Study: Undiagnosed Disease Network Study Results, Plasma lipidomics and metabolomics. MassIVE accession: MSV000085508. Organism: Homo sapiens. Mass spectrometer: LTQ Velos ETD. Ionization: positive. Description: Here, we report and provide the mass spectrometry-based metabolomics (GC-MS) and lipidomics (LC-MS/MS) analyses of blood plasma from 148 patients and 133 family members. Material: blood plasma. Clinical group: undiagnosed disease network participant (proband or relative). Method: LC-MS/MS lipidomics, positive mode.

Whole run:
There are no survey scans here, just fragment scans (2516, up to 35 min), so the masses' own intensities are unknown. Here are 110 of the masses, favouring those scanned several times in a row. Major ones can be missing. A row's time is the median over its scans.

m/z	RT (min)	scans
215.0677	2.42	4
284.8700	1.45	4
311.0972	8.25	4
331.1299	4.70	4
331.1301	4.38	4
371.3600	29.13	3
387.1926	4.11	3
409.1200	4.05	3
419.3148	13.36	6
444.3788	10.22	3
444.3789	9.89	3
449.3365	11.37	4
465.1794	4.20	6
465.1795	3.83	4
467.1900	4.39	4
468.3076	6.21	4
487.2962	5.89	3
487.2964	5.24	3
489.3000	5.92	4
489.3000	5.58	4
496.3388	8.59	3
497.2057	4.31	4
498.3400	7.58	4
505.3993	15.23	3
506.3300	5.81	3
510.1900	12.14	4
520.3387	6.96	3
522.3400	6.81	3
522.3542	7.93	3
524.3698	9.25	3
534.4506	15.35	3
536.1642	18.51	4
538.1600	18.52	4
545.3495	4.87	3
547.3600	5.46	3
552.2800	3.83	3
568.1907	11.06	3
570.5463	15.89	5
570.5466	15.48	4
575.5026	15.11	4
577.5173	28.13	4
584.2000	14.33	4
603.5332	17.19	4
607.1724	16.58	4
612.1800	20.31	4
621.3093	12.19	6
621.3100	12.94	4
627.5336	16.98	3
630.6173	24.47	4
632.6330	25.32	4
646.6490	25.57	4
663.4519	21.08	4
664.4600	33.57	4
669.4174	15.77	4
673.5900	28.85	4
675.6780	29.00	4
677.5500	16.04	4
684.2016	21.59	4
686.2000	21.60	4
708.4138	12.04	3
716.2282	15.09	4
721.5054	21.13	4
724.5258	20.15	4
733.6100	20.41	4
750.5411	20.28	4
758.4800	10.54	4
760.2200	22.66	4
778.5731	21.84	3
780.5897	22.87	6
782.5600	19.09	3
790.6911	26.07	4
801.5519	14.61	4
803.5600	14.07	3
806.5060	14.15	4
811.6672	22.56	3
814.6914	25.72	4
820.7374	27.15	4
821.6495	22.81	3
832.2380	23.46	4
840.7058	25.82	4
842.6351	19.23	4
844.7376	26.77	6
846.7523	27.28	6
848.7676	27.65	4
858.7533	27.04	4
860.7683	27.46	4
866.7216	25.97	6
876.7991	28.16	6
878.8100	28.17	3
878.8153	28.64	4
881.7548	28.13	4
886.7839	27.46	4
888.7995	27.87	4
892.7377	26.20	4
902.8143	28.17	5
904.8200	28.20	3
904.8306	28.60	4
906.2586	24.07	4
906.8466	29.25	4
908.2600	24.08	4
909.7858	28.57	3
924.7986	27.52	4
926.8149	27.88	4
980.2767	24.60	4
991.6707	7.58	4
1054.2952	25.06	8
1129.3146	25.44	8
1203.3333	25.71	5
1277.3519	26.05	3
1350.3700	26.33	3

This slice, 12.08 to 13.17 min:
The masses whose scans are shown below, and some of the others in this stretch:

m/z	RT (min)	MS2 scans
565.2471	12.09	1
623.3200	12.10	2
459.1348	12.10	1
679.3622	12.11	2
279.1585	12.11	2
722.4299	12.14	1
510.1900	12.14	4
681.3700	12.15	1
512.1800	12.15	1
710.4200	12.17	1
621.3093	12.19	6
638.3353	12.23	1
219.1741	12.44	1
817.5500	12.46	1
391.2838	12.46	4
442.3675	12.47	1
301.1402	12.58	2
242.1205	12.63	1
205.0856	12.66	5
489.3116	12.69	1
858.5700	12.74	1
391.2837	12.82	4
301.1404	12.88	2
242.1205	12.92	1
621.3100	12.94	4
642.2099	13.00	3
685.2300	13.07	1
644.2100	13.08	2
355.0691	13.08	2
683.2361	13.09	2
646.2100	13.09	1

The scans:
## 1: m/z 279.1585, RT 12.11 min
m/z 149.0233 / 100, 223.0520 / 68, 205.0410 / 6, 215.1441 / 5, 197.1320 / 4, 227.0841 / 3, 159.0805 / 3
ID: [M+H]+ of C16H22O4; a weak lead is Dibutyl phthalate, CCCCOC(=O)c1ccccc1C(=O)OCCCC or something close to it. Confidence 0.52. Class: Benzene and substituted derivatives.

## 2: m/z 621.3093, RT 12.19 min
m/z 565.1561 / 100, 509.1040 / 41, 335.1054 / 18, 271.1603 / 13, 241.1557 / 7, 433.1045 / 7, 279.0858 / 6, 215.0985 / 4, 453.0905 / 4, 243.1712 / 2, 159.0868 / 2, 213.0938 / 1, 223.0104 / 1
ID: Ion formula C33H51O7P2+; adduct and structure open. A better scan would help confirm this. Much of the strong signal is not assigned to this ion.

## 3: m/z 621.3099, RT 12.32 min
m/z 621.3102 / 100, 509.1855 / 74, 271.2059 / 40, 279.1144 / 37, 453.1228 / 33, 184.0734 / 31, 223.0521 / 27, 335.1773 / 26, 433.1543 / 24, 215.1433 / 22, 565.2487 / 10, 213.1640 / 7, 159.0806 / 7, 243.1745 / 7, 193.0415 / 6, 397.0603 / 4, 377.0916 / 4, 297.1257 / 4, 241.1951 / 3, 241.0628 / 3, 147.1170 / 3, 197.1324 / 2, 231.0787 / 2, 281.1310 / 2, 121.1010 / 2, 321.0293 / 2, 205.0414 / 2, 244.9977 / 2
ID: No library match. Tentative formulas, best first: C33H51O7P2+ 0.19. Neutral losses: C4H8 to 565.2487.

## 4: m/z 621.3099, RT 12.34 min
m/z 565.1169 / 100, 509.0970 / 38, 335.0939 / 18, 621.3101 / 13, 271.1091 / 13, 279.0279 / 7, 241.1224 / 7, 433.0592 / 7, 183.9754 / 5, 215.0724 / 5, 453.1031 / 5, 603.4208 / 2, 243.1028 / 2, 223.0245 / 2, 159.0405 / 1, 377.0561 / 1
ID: Ion formula C33H51O7P2+; adduct and structure open. A better scan would help confirm this. Much of the strong signal is not assigned to this ion.

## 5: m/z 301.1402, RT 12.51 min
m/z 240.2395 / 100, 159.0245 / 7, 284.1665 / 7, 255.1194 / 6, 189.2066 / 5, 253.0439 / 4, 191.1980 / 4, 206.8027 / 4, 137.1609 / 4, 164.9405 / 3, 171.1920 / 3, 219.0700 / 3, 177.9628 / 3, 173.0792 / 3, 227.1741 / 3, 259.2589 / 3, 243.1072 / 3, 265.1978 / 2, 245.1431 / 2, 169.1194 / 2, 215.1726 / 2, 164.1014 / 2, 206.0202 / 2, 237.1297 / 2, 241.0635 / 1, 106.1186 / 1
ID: Ion formula C16H22NaO4+; adduct and structure open. Another ion of the same compound would help confirm this.

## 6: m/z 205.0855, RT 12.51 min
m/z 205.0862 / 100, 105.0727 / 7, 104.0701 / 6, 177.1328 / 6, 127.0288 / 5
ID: Best ion formula, uncertain: C12H13O3+. A better scan would help confirm this.

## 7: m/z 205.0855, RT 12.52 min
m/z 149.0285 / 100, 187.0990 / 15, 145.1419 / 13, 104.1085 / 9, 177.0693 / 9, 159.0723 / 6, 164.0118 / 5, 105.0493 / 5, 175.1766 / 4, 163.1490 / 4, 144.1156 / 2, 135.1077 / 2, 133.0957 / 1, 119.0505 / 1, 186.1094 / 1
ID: Best ion formula, uncertain: C12H13O3+. A better scan would help confirm this. Much of the strong signal is not assigned to this ion.

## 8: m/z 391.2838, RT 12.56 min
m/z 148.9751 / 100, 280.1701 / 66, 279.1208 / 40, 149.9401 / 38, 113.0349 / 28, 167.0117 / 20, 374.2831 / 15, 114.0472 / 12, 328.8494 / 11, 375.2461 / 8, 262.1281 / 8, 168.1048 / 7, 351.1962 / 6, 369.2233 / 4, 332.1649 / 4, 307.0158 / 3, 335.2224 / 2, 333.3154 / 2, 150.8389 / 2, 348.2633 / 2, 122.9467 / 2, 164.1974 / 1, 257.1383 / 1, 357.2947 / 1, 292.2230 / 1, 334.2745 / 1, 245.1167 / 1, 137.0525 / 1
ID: Best ion formula, uncertain: C24H39O4+. A better scan would help confirm this. Much of the strong signal is not assigned to this ion.

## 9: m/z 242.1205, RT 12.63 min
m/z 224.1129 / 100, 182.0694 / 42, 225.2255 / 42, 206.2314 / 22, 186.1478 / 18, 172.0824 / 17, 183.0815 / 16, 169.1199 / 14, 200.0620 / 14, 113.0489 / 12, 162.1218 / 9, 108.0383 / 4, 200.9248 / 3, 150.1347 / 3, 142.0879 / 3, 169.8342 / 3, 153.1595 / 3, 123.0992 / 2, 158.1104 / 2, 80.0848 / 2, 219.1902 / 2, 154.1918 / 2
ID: Best ion formula, uncertain: C12H20NO2S+. A better scan would help confirm this. Much of the strong signal is not assigned to this ion.

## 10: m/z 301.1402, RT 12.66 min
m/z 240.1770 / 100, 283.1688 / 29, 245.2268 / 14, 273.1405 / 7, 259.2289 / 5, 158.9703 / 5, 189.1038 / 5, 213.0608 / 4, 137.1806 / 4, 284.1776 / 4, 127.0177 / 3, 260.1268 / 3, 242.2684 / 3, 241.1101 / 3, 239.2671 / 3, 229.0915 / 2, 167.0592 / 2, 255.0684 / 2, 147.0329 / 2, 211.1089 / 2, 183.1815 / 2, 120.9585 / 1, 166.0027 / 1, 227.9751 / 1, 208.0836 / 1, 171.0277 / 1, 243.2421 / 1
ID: Best ion formula, uncertain: C16H22NaO4+. A better scan would help confirm this.

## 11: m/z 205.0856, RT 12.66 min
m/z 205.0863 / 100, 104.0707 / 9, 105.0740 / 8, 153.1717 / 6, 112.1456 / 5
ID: Best ion formula, uncertain: C12H13O3+. A better scan would help confirm this.

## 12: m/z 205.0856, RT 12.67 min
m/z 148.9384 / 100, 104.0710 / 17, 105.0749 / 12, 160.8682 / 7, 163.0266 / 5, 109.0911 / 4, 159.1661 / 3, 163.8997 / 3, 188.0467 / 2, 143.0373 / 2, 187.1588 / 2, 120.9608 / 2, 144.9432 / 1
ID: Best ion formula, uncertain: C12H13O3+. A better scan would help confirm this. Much of the strong signal is not assigned to this ion.

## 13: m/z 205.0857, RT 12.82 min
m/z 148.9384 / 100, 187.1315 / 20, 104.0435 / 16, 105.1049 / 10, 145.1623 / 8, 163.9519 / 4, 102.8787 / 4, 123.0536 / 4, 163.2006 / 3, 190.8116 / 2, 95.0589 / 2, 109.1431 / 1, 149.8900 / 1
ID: Best ion formula, uncertain: C12H13O3+. A better scan would help confirm this. Much of the strong signal is not assigned to this ion.

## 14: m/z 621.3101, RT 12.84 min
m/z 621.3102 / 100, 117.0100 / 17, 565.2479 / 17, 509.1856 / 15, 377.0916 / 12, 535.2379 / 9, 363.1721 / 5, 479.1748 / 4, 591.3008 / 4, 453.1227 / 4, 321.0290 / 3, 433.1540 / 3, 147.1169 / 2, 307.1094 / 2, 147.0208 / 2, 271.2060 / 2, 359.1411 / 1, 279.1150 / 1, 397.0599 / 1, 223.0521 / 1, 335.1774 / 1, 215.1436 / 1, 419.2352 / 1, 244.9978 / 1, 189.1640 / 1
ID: Ion C33H51O7P2+, likely [M+H]+ of C33H50O7P2; structure open. A better scan would help confirm this. Confidence 0.87.
Ranked candidates for C33H50O7P2 [M+H]+: 0.29 CC(C)(C)c1ccc(OP2OCC3(CO2)COP(=O)(Oc2ccc(C(C)(C)C)cc2C(C)(C)C)OC3)c(C(C)(C)C)c1; 0.03 CC(C)(C)c1ccc(OP2(=O)OCC3(CO2)COP(=O)(c2ccc(C(C)(C)C)cc2C(C)(C)C)OC3)c(C(C)(C)C)c1 (in silico); 0.68 something else

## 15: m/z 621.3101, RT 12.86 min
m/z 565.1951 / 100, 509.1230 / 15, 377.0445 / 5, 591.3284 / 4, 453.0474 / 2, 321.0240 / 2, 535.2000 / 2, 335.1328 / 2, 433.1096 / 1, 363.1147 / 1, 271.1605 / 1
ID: Ion formula C33H51O7P2+; adduct and structure open. A better scan would help confirm this. Much of the strong signal is not assigned to this ion.

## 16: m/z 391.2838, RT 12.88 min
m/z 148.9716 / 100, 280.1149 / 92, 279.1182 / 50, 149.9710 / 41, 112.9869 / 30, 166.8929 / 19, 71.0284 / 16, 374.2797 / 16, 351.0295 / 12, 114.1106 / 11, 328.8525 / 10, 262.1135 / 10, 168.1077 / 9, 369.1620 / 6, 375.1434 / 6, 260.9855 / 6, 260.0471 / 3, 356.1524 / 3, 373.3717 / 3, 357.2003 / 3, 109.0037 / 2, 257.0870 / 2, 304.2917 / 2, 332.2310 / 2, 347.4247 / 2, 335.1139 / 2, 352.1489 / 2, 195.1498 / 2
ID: Best ion formula, uncertain: C24H39O4+. A better scan would help confirm this. Much of the strong signal is not assigned to this ion.

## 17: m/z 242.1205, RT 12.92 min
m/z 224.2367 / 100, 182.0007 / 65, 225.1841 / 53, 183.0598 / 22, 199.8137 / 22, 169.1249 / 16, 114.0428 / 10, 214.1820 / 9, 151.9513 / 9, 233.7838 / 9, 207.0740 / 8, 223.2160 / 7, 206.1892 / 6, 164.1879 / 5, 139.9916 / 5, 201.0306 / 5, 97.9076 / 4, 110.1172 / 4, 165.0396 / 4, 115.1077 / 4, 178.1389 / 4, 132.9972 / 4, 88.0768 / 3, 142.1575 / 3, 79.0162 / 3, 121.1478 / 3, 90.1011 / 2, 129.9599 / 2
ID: Best ion formula, uncertain: C12H20NO2S+. A better scan would help confirm this. Much of the strong signal is not assigned to this ion.

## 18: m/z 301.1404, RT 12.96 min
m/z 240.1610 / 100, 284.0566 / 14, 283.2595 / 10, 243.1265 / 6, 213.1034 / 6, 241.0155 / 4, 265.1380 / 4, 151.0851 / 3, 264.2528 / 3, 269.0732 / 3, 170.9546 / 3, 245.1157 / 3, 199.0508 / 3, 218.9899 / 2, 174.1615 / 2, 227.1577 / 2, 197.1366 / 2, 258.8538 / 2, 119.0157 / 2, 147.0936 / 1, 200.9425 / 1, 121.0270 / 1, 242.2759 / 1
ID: Ion formula C16H22NaO4+; adduct and structure open. Another ion of the same compound would help confirm this.

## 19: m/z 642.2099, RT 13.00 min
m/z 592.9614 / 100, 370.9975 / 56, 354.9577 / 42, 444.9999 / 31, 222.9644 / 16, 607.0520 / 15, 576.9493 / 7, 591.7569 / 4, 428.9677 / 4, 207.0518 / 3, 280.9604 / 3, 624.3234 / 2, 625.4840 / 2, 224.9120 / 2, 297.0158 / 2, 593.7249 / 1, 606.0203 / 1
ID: Likely siloxane background ion. A better scan would help confirm this. Confidence 0.93.

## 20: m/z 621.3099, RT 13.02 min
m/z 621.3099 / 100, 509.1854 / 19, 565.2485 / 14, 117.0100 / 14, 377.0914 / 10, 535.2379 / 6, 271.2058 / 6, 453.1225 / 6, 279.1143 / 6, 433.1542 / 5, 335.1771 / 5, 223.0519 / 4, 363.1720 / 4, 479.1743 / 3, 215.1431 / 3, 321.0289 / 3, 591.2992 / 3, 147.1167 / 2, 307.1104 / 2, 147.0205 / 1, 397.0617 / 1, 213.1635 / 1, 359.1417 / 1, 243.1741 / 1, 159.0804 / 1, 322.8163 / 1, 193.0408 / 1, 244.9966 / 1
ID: Tentatively CC(C)(C)c1ccc(OP2OCC3(CO2)COP(=O)(Oc2ccc(C(C)(C)C)cc2C(C)(C)C)OC3)c(C(C)(C)C)c1 (C33H50O7P2, [M+H]+). Confidence 0.55.
Ranked candidates for C33H50O7P2 [M+H]+: 0.55 CC(C)(C)c1ccc(OP2OCC3(CO2)COP(=O)(Oc2ccc(C(C)(C)C)cc2C(C)(C)C)OC3)c(C(C)(C)C)c1; 0.45 something else

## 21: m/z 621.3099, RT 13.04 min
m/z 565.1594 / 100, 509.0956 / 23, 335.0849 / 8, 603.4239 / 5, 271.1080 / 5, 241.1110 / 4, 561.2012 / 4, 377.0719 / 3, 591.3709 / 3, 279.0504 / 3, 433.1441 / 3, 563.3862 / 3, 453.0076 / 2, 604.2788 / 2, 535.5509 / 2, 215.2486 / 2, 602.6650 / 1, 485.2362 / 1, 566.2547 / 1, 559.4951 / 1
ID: Ion formula C33H51O7P2+; adduct and structure open. A better scan would help confirm this. Much of the strong signal is not assigned to this ion.

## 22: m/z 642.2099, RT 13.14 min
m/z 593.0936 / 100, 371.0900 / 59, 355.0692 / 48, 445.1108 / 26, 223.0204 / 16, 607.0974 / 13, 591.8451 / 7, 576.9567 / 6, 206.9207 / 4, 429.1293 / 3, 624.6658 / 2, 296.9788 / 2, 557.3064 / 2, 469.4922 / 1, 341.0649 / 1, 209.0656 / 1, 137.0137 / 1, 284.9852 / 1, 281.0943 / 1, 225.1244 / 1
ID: Likely siloxane background ion. A better scan would help confirm this. Confidence 0.93.

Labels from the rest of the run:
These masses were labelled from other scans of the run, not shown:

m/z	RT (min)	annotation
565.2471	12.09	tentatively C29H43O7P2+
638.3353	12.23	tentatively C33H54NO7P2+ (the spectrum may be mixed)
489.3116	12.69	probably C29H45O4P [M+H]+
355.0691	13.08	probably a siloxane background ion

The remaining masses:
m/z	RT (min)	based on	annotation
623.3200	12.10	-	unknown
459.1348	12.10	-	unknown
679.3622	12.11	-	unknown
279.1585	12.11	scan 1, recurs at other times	tentatively Dibutyl phthalate or an isomer, C16H22O4 [M+H]+, usually a lab contaminant (perhaps background, or a peak's tail)
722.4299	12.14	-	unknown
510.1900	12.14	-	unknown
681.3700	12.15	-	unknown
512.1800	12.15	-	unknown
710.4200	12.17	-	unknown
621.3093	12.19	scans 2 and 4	probably C33H51O7P2+ (the spectrum may be mixed)
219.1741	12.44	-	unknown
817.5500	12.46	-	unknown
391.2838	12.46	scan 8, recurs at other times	tentatively C24H39O4+ (the spectrum may be mixed) (perhaps background, or a peak's tail)
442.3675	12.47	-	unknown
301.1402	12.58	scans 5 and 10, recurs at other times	probably C16H22NaO4+ (perhaps background, or a peak's tail)
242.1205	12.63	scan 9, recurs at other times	tentatively C12H20NO2S+ (the spectrum may be mixed) (perhaps background, or a peak's tail)
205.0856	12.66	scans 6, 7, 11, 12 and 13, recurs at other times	tentatively C12H13O3+ (perhaps background, or a peak's tail)
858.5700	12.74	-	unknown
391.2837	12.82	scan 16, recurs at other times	tentatively C24H39O4+ (the spectrum may be mixed) (perhaps background, or a peak's tail)
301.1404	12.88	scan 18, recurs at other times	probably C16H22NaO4+ (perhaps background, or a peak's tail)
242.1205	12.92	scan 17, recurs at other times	tentatively C12H20NO2S+ (the spectrum may be mixed) (perhaps background, or a peak's tail)
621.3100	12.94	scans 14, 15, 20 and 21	tentatively CC(C)(C)c1ccc(OP2OCC3(CO2)COP(=O)(Oc2ccc(C(C)(C)C)cc2C(C)(C)C)OC3)c(C(C)(C)C)c1, C33H50O7P2 [M+H]+, usually a lab contaminant
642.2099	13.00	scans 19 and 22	probably a siloxane background ion
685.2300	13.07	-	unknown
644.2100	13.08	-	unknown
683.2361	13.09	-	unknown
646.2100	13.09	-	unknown